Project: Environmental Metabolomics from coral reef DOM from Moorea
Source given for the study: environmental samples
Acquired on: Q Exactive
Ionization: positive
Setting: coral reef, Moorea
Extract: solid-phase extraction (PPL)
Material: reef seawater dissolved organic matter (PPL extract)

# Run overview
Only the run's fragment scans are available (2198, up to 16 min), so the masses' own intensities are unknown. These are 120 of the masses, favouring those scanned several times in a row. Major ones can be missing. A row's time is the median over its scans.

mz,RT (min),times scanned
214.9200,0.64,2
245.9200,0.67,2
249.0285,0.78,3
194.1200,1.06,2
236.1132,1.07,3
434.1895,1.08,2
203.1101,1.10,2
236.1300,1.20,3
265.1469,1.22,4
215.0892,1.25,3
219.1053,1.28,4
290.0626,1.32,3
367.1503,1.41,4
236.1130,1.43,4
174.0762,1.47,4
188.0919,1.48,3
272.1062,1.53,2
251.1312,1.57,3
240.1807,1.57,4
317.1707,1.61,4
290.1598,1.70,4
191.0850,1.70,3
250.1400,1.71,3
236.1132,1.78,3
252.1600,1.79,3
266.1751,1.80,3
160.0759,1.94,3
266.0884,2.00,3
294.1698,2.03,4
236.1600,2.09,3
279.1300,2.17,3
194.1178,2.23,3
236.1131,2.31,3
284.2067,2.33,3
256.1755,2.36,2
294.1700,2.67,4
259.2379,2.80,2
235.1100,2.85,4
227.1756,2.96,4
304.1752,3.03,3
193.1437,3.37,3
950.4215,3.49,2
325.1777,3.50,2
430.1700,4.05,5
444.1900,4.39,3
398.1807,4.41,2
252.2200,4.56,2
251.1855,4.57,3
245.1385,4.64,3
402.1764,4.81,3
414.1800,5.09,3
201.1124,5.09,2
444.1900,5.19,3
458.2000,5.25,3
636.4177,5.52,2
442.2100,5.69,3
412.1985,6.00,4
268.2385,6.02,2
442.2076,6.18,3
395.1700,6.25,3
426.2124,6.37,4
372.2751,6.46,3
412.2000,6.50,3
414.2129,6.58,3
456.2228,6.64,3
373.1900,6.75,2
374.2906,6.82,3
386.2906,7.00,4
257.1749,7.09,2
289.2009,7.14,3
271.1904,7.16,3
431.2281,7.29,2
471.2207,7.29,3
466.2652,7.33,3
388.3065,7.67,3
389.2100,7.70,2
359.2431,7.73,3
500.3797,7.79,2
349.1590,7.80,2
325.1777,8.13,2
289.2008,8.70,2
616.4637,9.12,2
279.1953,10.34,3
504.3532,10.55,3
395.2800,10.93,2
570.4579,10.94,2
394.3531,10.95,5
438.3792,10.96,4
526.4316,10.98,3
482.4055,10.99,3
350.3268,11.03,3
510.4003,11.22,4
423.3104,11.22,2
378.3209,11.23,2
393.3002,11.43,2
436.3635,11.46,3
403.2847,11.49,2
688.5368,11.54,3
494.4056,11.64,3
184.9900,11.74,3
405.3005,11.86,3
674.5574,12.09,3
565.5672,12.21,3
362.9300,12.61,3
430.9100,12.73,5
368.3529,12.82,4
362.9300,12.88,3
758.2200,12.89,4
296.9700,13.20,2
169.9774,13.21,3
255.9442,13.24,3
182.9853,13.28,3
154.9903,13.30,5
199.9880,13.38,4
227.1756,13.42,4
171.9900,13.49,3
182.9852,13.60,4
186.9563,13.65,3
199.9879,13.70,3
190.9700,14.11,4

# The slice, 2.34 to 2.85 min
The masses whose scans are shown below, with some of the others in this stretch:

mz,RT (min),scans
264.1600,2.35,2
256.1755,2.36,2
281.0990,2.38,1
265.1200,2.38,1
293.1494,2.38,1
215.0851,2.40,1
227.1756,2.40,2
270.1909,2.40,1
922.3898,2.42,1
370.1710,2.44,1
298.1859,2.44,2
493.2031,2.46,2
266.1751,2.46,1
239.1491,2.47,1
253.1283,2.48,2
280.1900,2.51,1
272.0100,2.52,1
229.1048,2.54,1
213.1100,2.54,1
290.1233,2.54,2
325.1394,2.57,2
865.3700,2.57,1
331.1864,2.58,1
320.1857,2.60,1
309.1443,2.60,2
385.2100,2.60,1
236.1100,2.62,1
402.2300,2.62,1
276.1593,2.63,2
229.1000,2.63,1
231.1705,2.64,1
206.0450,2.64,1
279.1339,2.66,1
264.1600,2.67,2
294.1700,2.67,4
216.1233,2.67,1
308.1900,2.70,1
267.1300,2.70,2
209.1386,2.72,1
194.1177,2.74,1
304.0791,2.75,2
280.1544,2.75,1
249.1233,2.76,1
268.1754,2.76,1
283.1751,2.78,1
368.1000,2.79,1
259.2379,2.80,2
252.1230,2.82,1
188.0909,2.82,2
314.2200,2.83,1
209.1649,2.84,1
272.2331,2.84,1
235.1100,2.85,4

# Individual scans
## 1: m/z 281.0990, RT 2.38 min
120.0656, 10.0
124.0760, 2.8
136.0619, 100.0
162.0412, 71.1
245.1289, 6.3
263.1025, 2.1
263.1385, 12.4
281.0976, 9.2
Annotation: Tentatively 3-hydroxy-2-(7H-purin-6-ylcarbamoylamino)butanoic acid, CC(O)C(NC(=O)Nc1ncnc2nc[nH]c12)C(=O)O (C10H12N6O4, [M+H]+). Estimated probability 0.65.
Ranked candidates for C10H12N6O4 [M+H]+:
65% 3-hydroxy-2-(7H-purin-6-ylcarbamoylamino)butanoic acid, CC(O)C(NC(=O)Nc1ncnc2nc[nH]c12)C(=O)O
35% something else
Peak formulas, by exact mass:
m/z 281.0976 C10H13N6O4+ precursor
m/z 162.0412 C6H4N5O+
m/z 136.0619 C5H6N5+
m/z 120.0656 C4H10NO3+

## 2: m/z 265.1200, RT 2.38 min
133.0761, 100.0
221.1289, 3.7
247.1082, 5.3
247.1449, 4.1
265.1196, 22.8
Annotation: Low-mass fragments fit 133.0761 C8H9N2+. Ranked ion formulas (unconfirmed): C14H13N6+ 0.15.

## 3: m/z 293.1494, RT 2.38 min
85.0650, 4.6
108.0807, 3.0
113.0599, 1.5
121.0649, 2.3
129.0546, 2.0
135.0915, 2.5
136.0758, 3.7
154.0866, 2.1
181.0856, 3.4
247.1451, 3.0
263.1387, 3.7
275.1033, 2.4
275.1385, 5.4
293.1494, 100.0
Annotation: The ion is C15H21N2O4+. This scan alone may not settle the call. Estimated probability 0.97.
Peak formulas, by exact mass:
m/z 293.1494 C15H21N2O4+ precursor
m/z 275.1385 C15H19N2O3+ loss of H2O
m/z 263.1387 C14H19N2O3+ loss of CH2O
m/z 247.1451 C14H19N2O2+ loss of CH2O2
m/z 181.0856 C10H13O3+
m/z 154.0866 C8H12NO2+
m/z 136.0758 C8H10NO+
m/z 135.0915 C8H11N2+
m/z 129.0546 C6H9O3+
m/z 121.0649 C8H9O+
m/z 113.0599 C6H9O2+
m/z 108.0807 C7H10N+
m/z 85.0650 C5H9O+

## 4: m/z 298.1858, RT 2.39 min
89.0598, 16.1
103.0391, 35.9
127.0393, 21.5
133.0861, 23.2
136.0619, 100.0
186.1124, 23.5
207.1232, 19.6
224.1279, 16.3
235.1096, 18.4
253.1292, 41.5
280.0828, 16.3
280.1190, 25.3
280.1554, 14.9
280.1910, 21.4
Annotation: Tentative composition C12H28NO7+.

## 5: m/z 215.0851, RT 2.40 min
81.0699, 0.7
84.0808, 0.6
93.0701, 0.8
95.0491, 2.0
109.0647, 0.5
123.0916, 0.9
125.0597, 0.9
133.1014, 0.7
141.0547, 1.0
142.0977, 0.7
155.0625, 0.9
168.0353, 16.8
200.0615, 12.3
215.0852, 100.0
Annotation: Ranked ion formulas (unconfirmed): C9H15N2O2S+ 0.86. The first would be C9H14N2O2S as [M+H]+. Under C9H15N2O2S+: assigned product ions: 125.0597 C7H9O2+, 123.0916 C7H11N2+, 95.0491 C6H7O+, 93.0701 C7H9+, 81.0699 C6H9+.

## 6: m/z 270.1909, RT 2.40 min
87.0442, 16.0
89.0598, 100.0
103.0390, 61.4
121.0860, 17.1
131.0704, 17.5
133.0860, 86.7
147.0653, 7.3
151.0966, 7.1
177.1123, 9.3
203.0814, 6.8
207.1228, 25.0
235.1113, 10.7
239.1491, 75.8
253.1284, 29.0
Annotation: Tentatively 2,5,8,11,14-Pentaoxahexadecan-16-ol, COCCOCCOCCOCCOCCO (C11H24O6, [M+NH4]+). This scan alone may not settle the call. Estimated probability 0.55.
Ranked candidates for C11H24O6 [M+NH4]+:
55% 2,5,8,11,14-Pentaoxahexadecan-16-ol, COCCOCCOCCOCCOCCO
45% something else
Peak formulas, by exact mass:
m/z 239.1491 C10H23O6+ loss of CH5N
m/z 207.1228 C9H19O5+
m/z 177.1123 C8H17O4+
m/z 151.0966 C6H15O4+
m/z 147.0653 C6H11O4+
m/z 133.0860 C6H13O3+
m/z 131.0704 C6H11O3+
m/z 121.0860 C5H13O3+
m/z 103.0390 C4H7O3+
m/z 89.0598 C4H9O2+
m/z 87.0442 C4H7O2+

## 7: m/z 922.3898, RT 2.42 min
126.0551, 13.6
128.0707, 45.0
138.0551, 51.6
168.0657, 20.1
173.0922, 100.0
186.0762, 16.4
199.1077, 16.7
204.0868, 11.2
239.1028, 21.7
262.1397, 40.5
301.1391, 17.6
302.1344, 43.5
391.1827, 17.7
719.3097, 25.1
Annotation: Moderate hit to (NAG)(anNAM)-AemA, CC(=O)NC1C(OC2C3COC(O3)C(NC(C)=O)C2OC(C)C(=O)NC(C)C(=O)NC(CCC(=O)NC(CCCC(N)C(=O)O)C(=O)NC(C)C(=O)O)C(=O)O)OC(CO)C(O)C1O; C37H59N7O20 as [M+H]+. The formula is firmer than the structure.
Peak formulas, by exact mass:
m/z 719.3097 C29H47N6O15+
m/z 302.1344 C12H20N3O6+
m/z 301.1391 C13H21N2O6+
m/z 262.1397 C10H20N3O5+
m/z 239.1028 C11H15N2O4+
m/z 204.0868 C8H14NO5+
m/z 199.1077 C9H15N2O3+
m/z 186.0762 C8H12NO4+
m/z 173.0922 C7H13N2O3+
m/z 168.0657 C8H10NO3+
m/z 138.0551 C7H8NO2+
m/z 128.0707 C6H10NO2+
m/z 126.0551 C6H8NO2+

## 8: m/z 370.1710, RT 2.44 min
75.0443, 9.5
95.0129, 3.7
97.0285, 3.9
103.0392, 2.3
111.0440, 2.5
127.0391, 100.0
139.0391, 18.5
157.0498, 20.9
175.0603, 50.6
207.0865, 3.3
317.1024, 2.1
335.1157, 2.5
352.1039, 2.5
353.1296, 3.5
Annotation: Ion C14H28NO10+, likely [M+NH4]+ of C14H24O10; structure open. Estimated probability 0.94.
Peak formulas, by exact mass:
m/z 175.0603 C7H11O5+
m/z 157.0498 C7H9O4+
m/z 139.0391 C7H7O3+
m/z 127.0391 C6H7O3+
m/z 75.0443 C3H7O2+

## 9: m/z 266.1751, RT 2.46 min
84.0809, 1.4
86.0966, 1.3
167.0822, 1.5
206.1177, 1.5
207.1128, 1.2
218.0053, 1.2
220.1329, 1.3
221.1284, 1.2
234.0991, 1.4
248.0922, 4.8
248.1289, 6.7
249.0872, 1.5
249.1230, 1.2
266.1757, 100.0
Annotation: The ion is C15H24NO3+.

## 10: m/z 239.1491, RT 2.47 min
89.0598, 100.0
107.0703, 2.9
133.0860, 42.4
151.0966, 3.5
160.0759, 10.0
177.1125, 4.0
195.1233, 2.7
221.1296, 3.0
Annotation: The ion is C10H23O6+. Possibly formed in the source. Estimated probability 1.00.
Peak formulas, by exact mass:
m/z 133.0860 C6H13O3+
m/z 89.0598 C4H9O2+

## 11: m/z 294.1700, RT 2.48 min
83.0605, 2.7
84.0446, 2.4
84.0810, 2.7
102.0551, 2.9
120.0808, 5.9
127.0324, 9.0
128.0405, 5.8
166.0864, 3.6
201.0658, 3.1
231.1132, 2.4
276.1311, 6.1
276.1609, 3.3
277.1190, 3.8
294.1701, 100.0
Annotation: Tentative composition C16H24NO4+.

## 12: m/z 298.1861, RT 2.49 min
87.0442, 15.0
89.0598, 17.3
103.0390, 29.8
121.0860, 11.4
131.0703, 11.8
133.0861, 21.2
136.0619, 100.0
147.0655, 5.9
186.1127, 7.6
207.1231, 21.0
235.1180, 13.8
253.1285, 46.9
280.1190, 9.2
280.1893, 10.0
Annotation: Ion C12H28NO7+, likely [M+NH4]+ of C12H24O7; structure open. Estimated probability 0.77.
Ranked candidates for C12H24O7 [M+NH4]+:
26% CCOC(=O)COCCOCCOCCOCCO
74% something else
Peak formulas, by exact mass:
m/z 253.1285 C10H21O7+ loss of C2H7N
m/z 235.1180 C10H19O6+
m/z 207.1231 C9H19O5+ loss of C3H9NO2
m/z 186.1127 C9H16NO3+
m/z 147.0655 C6H11O4+
m/z 133.0861 C6H13O3+
m/z 131.0703 C6H11O3+
m/z 121.0860 C5H13O3+
m/z 103.0390 C4H7O3+
m/z 89.0598 C4H9O2+
m/z 87.0442 C4H7O2+

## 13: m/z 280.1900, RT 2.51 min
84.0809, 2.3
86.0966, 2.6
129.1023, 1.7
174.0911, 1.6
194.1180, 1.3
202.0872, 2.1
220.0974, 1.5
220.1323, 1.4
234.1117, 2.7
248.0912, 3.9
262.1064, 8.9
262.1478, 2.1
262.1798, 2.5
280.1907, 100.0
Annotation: Likely calcium adduct ion: CaC10H30N3O3+. Estimated probability 0.55.

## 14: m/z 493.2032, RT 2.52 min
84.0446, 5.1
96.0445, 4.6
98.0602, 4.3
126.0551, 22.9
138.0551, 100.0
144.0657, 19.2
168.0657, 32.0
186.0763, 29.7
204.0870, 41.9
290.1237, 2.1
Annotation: The ion is C20H33N2O12+. Estimated probability 1.00. Likely class: Organooxygen compounds.
Peak formulas, by exact mass:
m/z 204.0870 C8H14NO5+
m/z 186.0763 C8H12NO4+
m/z 168.0657 C8H10NO3+
m/z 144.0657 C6H10NO3+
m/z 138.0551 C7H8NO2+
m/z 126.0551 C6H8NO2+
m/z 98.0602 C5H8NO+
m/z 96.0445 C5H6NO+
m/z 84.0446 C4H6NO+

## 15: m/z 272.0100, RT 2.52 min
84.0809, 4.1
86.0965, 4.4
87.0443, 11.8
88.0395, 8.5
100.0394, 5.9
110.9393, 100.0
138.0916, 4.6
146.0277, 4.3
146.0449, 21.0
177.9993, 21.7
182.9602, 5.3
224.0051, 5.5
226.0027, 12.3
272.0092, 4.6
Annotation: Not annotated.

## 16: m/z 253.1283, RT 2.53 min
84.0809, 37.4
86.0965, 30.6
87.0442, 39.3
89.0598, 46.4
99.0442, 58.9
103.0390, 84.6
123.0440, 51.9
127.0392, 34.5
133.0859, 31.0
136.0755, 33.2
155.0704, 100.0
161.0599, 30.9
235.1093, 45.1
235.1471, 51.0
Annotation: Low-mass fragments fit 136.0755 C8H10NO+, 133.0859 C6H13O3+, 103.0390 C4H7O3+, 89.0598 C4H9O2+, 87.0442 C4H7O2+, 86.0965 C5H12N+, 84.0809 C5H10N+. Commonly read as 136.0755 (tyrosine immonium), 133.0859 (polyethylene glycol unit), 89.0598 (polyethylene glycol unit), though other structures fit.

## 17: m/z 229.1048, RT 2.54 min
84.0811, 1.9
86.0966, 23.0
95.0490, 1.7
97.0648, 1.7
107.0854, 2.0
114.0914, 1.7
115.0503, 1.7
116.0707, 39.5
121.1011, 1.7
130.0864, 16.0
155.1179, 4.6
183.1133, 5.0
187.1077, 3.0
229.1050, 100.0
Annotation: Low-mass fragments fit 155.1179 C8H15N2O+, 86.0966 C5H12N+. Commonly read as 86.0966 (leucine or isoleucine immonium), though other structures fit. Ranked ion formulas (unconfirmed): C7H13N6O3+ 0.10.

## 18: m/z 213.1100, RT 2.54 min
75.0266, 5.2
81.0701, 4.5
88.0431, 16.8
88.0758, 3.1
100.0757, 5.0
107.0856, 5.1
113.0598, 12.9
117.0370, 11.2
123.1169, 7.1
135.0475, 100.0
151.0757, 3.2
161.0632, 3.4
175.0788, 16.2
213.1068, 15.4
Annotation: Unknown.

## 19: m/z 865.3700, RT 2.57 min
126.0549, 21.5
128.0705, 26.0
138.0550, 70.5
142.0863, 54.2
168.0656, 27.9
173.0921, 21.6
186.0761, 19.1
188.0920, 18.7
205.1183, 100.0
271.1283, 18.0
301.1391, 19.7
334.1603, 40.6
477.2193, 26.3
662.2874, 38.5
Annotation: Level 4: C35H56N6O19 | [M+H]+.
Peak formulas, by exact mass:
m/z 301.1391 C13H21N2O6+
m/z 271.1283 C12H19N2O5+
m/z 205.1183 C8H17N2O4+
m/z 188.0920 C8H14NO4+
m/z 186.0761 C8H12NO4+
m/z 173.0921 C7H13N2O3+
m/z 168.0656 C8H10NO3+
m/z 142.0863 C7H12NO2+
m/z 138.0550 C7H8NO2+
m/z 128.0705 C6H10NO2+
m/z 126.0549 C6H8NO2+

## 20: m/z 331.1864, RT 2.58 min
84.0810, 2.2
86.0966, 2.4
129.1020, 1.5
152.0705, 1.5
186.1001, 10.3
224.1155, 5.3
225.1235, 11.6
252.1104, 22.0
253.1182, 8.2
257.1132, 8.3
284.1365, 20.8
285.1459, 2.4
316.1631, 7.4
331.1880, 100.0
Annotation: Ion C15H27N2O6+, likely [M+H]+ of C15H26N2O6; structure open. Estimated probability 0.79.
Ranked candidates for C15H26N2O6 [M+H]+:
11% CN=C1CC(O)(CO)CC(NC(C(=O)OC)C(C)OC)=C1OC (in silico)
89% something else
Peak formulas, by exact mass:
m/z 331.1880 C15H27N2O6+ precursor
m/z 316.1631 C14H24N2O6+•
m/z 284.1365 C13H20N2O5+•
m/z 257.1132 C11H17N2O5+ loss of C4H10O
m/z 253.1182 C12H17N2O4+
m/z 252.1104 C12H16N2O4+•
m/z 225.1235 C11H17N2O3+
m/z 224.1155 C11H16N2O3+•
m/z 152.0705 C8H10NO2+
m/z 129.1020 C6H13N2O+
m/z 86.0966 C5H12N+
m/z 84.0810 C5H10N+

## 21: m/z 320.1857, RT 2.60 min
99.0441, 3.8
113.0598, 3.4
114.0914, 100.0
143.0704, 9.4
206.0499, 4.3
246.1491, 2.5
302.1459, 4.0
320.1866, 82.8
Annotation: Tentative composition C18H26NO4+. Estimated probability 0.88.
Peak formulas, by exact mass:
m/z 320.1866 C18H26NO4+ precursor
m/z 143.0704 C7H11O3+
m/z 114.0914 C6H12NO+

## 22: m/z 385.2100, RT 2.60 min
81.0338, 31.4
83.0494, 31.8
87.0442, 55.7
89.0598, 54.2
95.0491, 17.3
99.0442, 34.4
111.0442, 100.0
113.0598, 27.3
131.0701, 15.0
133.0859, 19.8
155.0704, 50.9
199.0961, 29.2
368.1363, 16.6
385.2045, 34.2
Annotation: Low-mass fragments fit 155.0704 C8H11O3+, 133.0859 C6H13O3+, 131.0701 C6H11O3+, 113.0598 C6H9O2+, 111.0442 C6H7O2+, 99.0442 C5H7O2+, 95.0491 C6H7O+, 89.0598 C4H9O2+, 87.0442 C4H7O2+, 83.0494 C5H7O+, 81.0338 C5H5O+. Commonly read as 133.0859 (polyethylene glycol unit), 89.0598 (polyethylene glycol unit), though other structures fit.

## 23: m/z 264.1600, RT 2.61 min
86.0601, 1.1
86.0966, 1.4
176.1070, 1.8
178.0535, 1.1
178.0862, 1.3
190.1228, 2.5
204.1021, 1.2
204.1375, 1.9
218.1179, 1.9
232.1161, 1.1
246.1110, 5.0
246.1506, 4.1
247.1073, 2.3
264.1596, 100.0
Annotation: Tentative composition C15H22NO3+. Estimated probability 0.81.
Peak formulas, by exact mass:
m/z 264.1596 C15H22NO3+ precursor
m/z 218.1179 C13H16NO2+ loss of C2H6O
m/z 204.1375 C13H18NO+ loss of C2H4O2
m/z 204.1021 C12H14NO2+ loss of C3H8O
m/z 190.1228 C12H16NO+ loss of C3H6O2
m/z 178.0862 C10H12NO2+ loss of C5H10O
m/z 176.1070 C11H14NO+ loss of C4H8O2
m/z 86.0966 C5H12N+
m/z 86.0601 C4H8NO+

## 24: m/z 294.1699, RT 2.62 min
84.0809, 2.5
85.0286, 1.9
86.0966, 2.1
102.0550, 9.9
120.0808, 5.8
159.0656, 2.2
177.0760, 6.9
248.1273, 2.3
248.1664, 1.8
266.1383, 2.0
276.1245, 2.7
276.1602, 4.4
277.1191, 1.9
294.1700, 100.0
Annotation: The ion is C16H24NO4+. This scan alone may not settle the call. Estimated probability 0.97.
Peak formulas, by exact mass:
m/z 294.1700 C16H24NO4+ precursor
m/z 276.1602 C16H22NO3+ loss of H2O
m/z 266.1383 C14H20NO4+ loss of C2H4
m/z 159.0656 C7H11O4+
m/z 120.0808 C8H10N+
m/z 102.0550 C4H8NO2+
m/z 86.0966 C5H12N+
m/z 85.0286 C4H5O2+
m/z 84.0809 C5H10N+

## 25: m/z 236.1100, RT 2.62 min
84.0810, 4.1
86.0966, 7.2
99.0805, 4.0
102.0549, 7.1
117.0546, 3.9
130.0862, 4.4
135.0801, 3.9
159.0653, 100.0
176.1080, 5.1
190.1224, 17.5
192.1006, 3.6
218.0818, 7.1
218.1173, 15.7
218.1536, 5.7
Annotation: Low-mass fragments fit 86.0966 C5H12N+.

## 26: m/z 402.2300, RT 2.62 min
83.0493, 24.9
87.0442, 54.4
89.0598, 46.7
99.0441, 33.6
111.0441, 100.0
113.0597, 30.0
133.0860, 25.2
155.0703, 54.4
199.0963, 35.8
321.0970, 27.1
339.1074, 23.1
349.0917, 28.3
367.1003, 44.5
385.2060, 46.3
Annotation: Low-mass fragments fit 155.0703 C8H11O3+, 133.0860 C6H13O3+, 113.0597 C6H9O2+, 111.0441 C6H7O2+, 99.0441 C5H7O2+, 89.0598 C4H9O2+, 87.0442 C4H7O2+, 83.0493 C5H7O+. Commonly read as 133.0860 (polyethylene glycol unit), 89.0598 (polyethylene glycol unit), though other structures fit. Ranked ion formulas (unconfirmed): C20H36NO5S+ 0.41.

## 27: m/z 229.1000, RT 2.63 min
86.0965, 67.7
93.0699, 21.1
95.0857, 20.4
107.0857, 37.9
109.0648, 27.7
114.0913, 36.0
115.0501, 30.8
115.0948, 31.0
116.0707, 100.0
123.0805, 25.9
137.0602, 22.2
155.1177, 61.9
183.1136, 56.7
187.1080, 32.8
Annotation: Low-mass fragments fit 155.1177 C8H15N2O+, 137.0602 C8H9O2+, 123.0805 C8H11O+, 116.0707 C5H10NO2+, 115.0501 C4H7N2O2+, 114.0913 C6H12NO+, 109.0648 C7H9O+, 107.0857 C8H11+, 95.0857 C7H11+, 93.0699 C7H9+, 86.0965 C5H12N+. Commonly read as 86.0965 (leucine or isoleucine immonium), though other structures fit. Ranked ion formulas (unconfirmed): C10H17N2O2S+ 0.20.

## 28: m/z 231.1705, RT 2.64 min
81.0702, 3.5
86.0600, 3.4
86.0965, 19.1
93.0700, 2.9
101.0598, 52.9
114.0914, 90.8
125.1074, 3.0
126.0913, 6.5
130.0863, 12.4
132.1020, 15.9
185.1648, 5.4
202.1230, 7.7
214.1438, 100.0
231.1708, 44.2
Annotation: Ion C11H23N2O3+, likely [M+H]+ of C11H22N2O3; structure open. Estimated probability 0.98.
Peak formulas, by exact mass:
m/z 231.1708 C11H23N2O3+ precursor
m/z 214.1438 C11H20NO3+ loss of NH3
m/z 185.1648 C10H21N2O+ loss of CH2O2
m/z 132.1020 C6H14NO2+ loss of C5H9NO
m/z 130.0863 C6H12NO2+
m/z 126.0913 C7H12NO+
m/z 114.0914 C6H12NO+
m/z 101.0598 C5H9O2+
m/z 86.0965 C5H12N+

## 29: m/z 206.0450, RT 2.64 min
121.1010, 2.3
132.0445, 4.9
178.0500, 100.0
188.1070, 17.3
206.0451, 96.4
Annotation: Tentatively xanthurenic acid, O=C(O)c1cc(O)c2cccc(O)c2n1 (C10H7NO4, [M+H]+). Estimated probability 0.58. Likely class: Quinolines and derivatives.
Ranked candidates for C10H7NO4 [M+H]+:
58% xanthurenic acid, O=C(O)c1cc(O)c2cccc(O)c2n1
5% 6-hydroxykynurenic acid, O=C(O)c1cc(=O)c2cc(O)ccc2[nH]1
37% something else
Peak formulas, by exact mass:
m/z 206.0451 C10H8NO4+ precursor
m/z 178.0500 C9H8NO3+ loss of CO
m/z 132.0445 C8H6NO+ loss of C2H2O3

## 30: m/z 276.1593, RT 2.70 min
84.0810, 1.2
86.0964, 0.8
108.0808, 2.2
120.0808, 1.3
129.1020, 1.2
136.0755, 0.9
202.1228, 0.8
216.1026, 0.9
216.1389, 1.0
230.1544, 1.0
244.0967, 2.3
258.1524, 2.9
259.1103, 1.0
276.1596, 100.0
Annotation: The ion is C16H22NO3+. Estimated probability 0.97.
Peak formulas, by exact mass:
m/z 276.1596 C16H22NO3+ precursor
m/z 230.1544 C15H20NO+ loss of CH2O2
m/z 216.1389 C14H18NO+ loss of C2H4O2
m/z 216.1026 C13H14NO2+ loss of C3H8O
m/z 202.1228 C13H16NO+ loss of C3H6O2
m/z 136.0755 C8H10NO+
m/z 120.0808 C8H10N+
m/z 108.0808 C7H10N+
m/z 86.0964 C5H12N+
m/z 84.0810 C5H10N+

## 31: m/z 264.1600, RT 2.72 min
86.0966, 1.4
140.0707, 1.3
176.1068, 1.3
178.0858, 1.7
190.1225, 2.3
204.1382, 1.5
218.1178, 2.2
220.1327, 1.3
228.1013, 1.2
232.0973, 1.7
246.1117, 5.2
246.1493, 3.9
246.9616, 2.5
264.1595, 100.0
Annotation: The ion is C15H22NO3+. Estimated probability 0.91.
Peak formulas, by exact mass:
m/z 264.1595 C15H22NO3+ precursor
m/z 246.1493 C15H20NO2+ loss of H2O
m/z 220.1327 C13H18NO2+ loss of C2H4O
m/z 218.1178 C13H16NO2+ loss of C2H6O
m/z 204.1382 C13H18NO+ loss of C2H4O2
m/z 190.1225 C12H16NO+ loss of C3H6O2
m/z 178.0858 C10H12NO2+ loss of C5H10O
m/z 176.1068 C11H14NO+ loss of C4H8O2
m/z 140.0707 C7H10NO2+
m/z 86.0966 C5H12N+

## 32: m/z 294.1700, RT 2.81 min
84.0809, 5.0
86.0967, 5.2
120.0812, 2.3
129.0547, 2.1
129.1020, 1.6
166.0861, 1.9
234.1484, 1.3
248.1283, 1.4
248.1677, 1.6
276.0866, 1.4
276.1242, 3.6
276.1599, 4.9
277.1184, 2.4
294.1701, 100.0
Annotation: The ion is C16H24NO4+. Estimated probability 0.92.
Peak formulas, by exact mass:
m/z 294.1701 C16H24NO4+ precursor
m/z 276.1599 C16H22NO3+ loss of H2O
m/z 248.1283 C14H18NO3+ loss of C2H6O
m/z 234.1484 C14H20NO2+ loss of C2H4O2
m/z 166.0861 C9H12NO2+
m/z 129.0547 C6H9O3+
m/z 120.0812 C8H10N+
m/z 86.0967 C5H12N+
m/z 84.0809 C5H10N+

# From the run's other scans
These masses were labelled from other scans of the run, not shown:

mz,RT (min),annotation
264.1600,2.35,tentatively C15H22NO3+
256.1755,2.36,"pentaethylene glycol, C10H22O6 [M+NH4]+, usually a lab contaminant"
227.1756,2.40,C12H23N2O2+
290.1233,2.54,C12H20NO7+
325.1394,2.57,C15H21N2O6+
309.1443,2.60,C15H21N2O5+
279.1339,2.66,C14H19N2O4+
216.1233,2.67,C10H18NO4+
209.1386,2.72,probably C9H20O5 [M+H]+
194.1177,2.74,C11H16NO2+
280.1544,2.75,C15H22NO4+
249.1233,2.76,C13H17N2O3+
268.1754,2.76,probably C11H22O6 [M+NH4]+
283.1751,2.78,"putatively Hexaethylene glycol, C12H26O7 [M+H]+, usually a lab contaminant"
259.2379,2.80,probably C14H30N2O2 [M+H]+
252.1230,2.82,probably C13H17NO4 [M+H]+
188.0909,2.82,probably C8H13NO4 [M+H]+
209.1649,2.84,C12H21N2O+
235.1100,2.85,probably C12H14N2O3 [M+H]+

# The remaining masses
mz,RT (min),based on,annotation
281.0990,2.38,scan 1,"tentatively 3-hydroxy-2-(7H-purin-6-ylcarbamoylamino)butanoic acid, C10H12N6O4 [M+H]+"
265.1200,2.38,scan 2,no label
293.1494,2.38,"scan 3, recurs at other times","probably C15H21N2O4+ (perhaps background, or a peak's tail)"
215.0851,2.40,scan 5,no label
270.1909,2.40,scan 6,"tentatively 2,5,8,11,14-Pentaoxahexadecan-16-ol, C11H24O6 [M+NH4]+, usually a lab contaminant"
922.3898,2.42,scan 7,"tentatively (NAG)(anNAM)-AemA or an isomer, C37H59N7O20 [M+H]+"
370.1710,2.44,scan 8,probably C14H24O10 [M+NH4]+
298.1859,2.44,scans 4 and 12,probably C12H24O7 [M+NH4]+
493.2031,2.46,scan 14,C20H33N2O12+
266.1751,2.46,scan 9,probably C15H24NO3+
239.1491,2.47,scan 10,"C10H23O6+, in a PEG-type series, so probably a contaminant"
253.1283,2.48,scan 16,no label
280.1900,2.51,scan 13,probably a calcium adduct ion
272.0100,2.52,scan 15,no label
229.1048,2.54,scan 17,no label
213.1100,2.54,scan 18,no label
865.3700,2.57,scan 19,probably C35H56N6O19 [M+H]+
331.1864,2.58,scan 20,probably C15H26N2O6 [M+H]+
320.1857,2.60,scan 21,tentatively C18H26NO4+
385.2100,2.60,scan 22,no label
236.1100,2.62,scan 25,no label
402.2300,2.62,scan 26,no label
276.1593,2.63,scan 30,C16H22NO3+
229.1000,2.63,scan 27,no label
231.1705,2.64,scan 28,probably C11H22N2O3 [M+H]+
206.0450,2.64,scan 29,"tentatively xanthurenic acid, C10H7NO4 [M+H]+"
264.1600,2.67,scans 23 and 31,tentatively C15H22NO3+
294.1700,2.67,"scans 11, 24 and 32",tentatively C16H24NO4+
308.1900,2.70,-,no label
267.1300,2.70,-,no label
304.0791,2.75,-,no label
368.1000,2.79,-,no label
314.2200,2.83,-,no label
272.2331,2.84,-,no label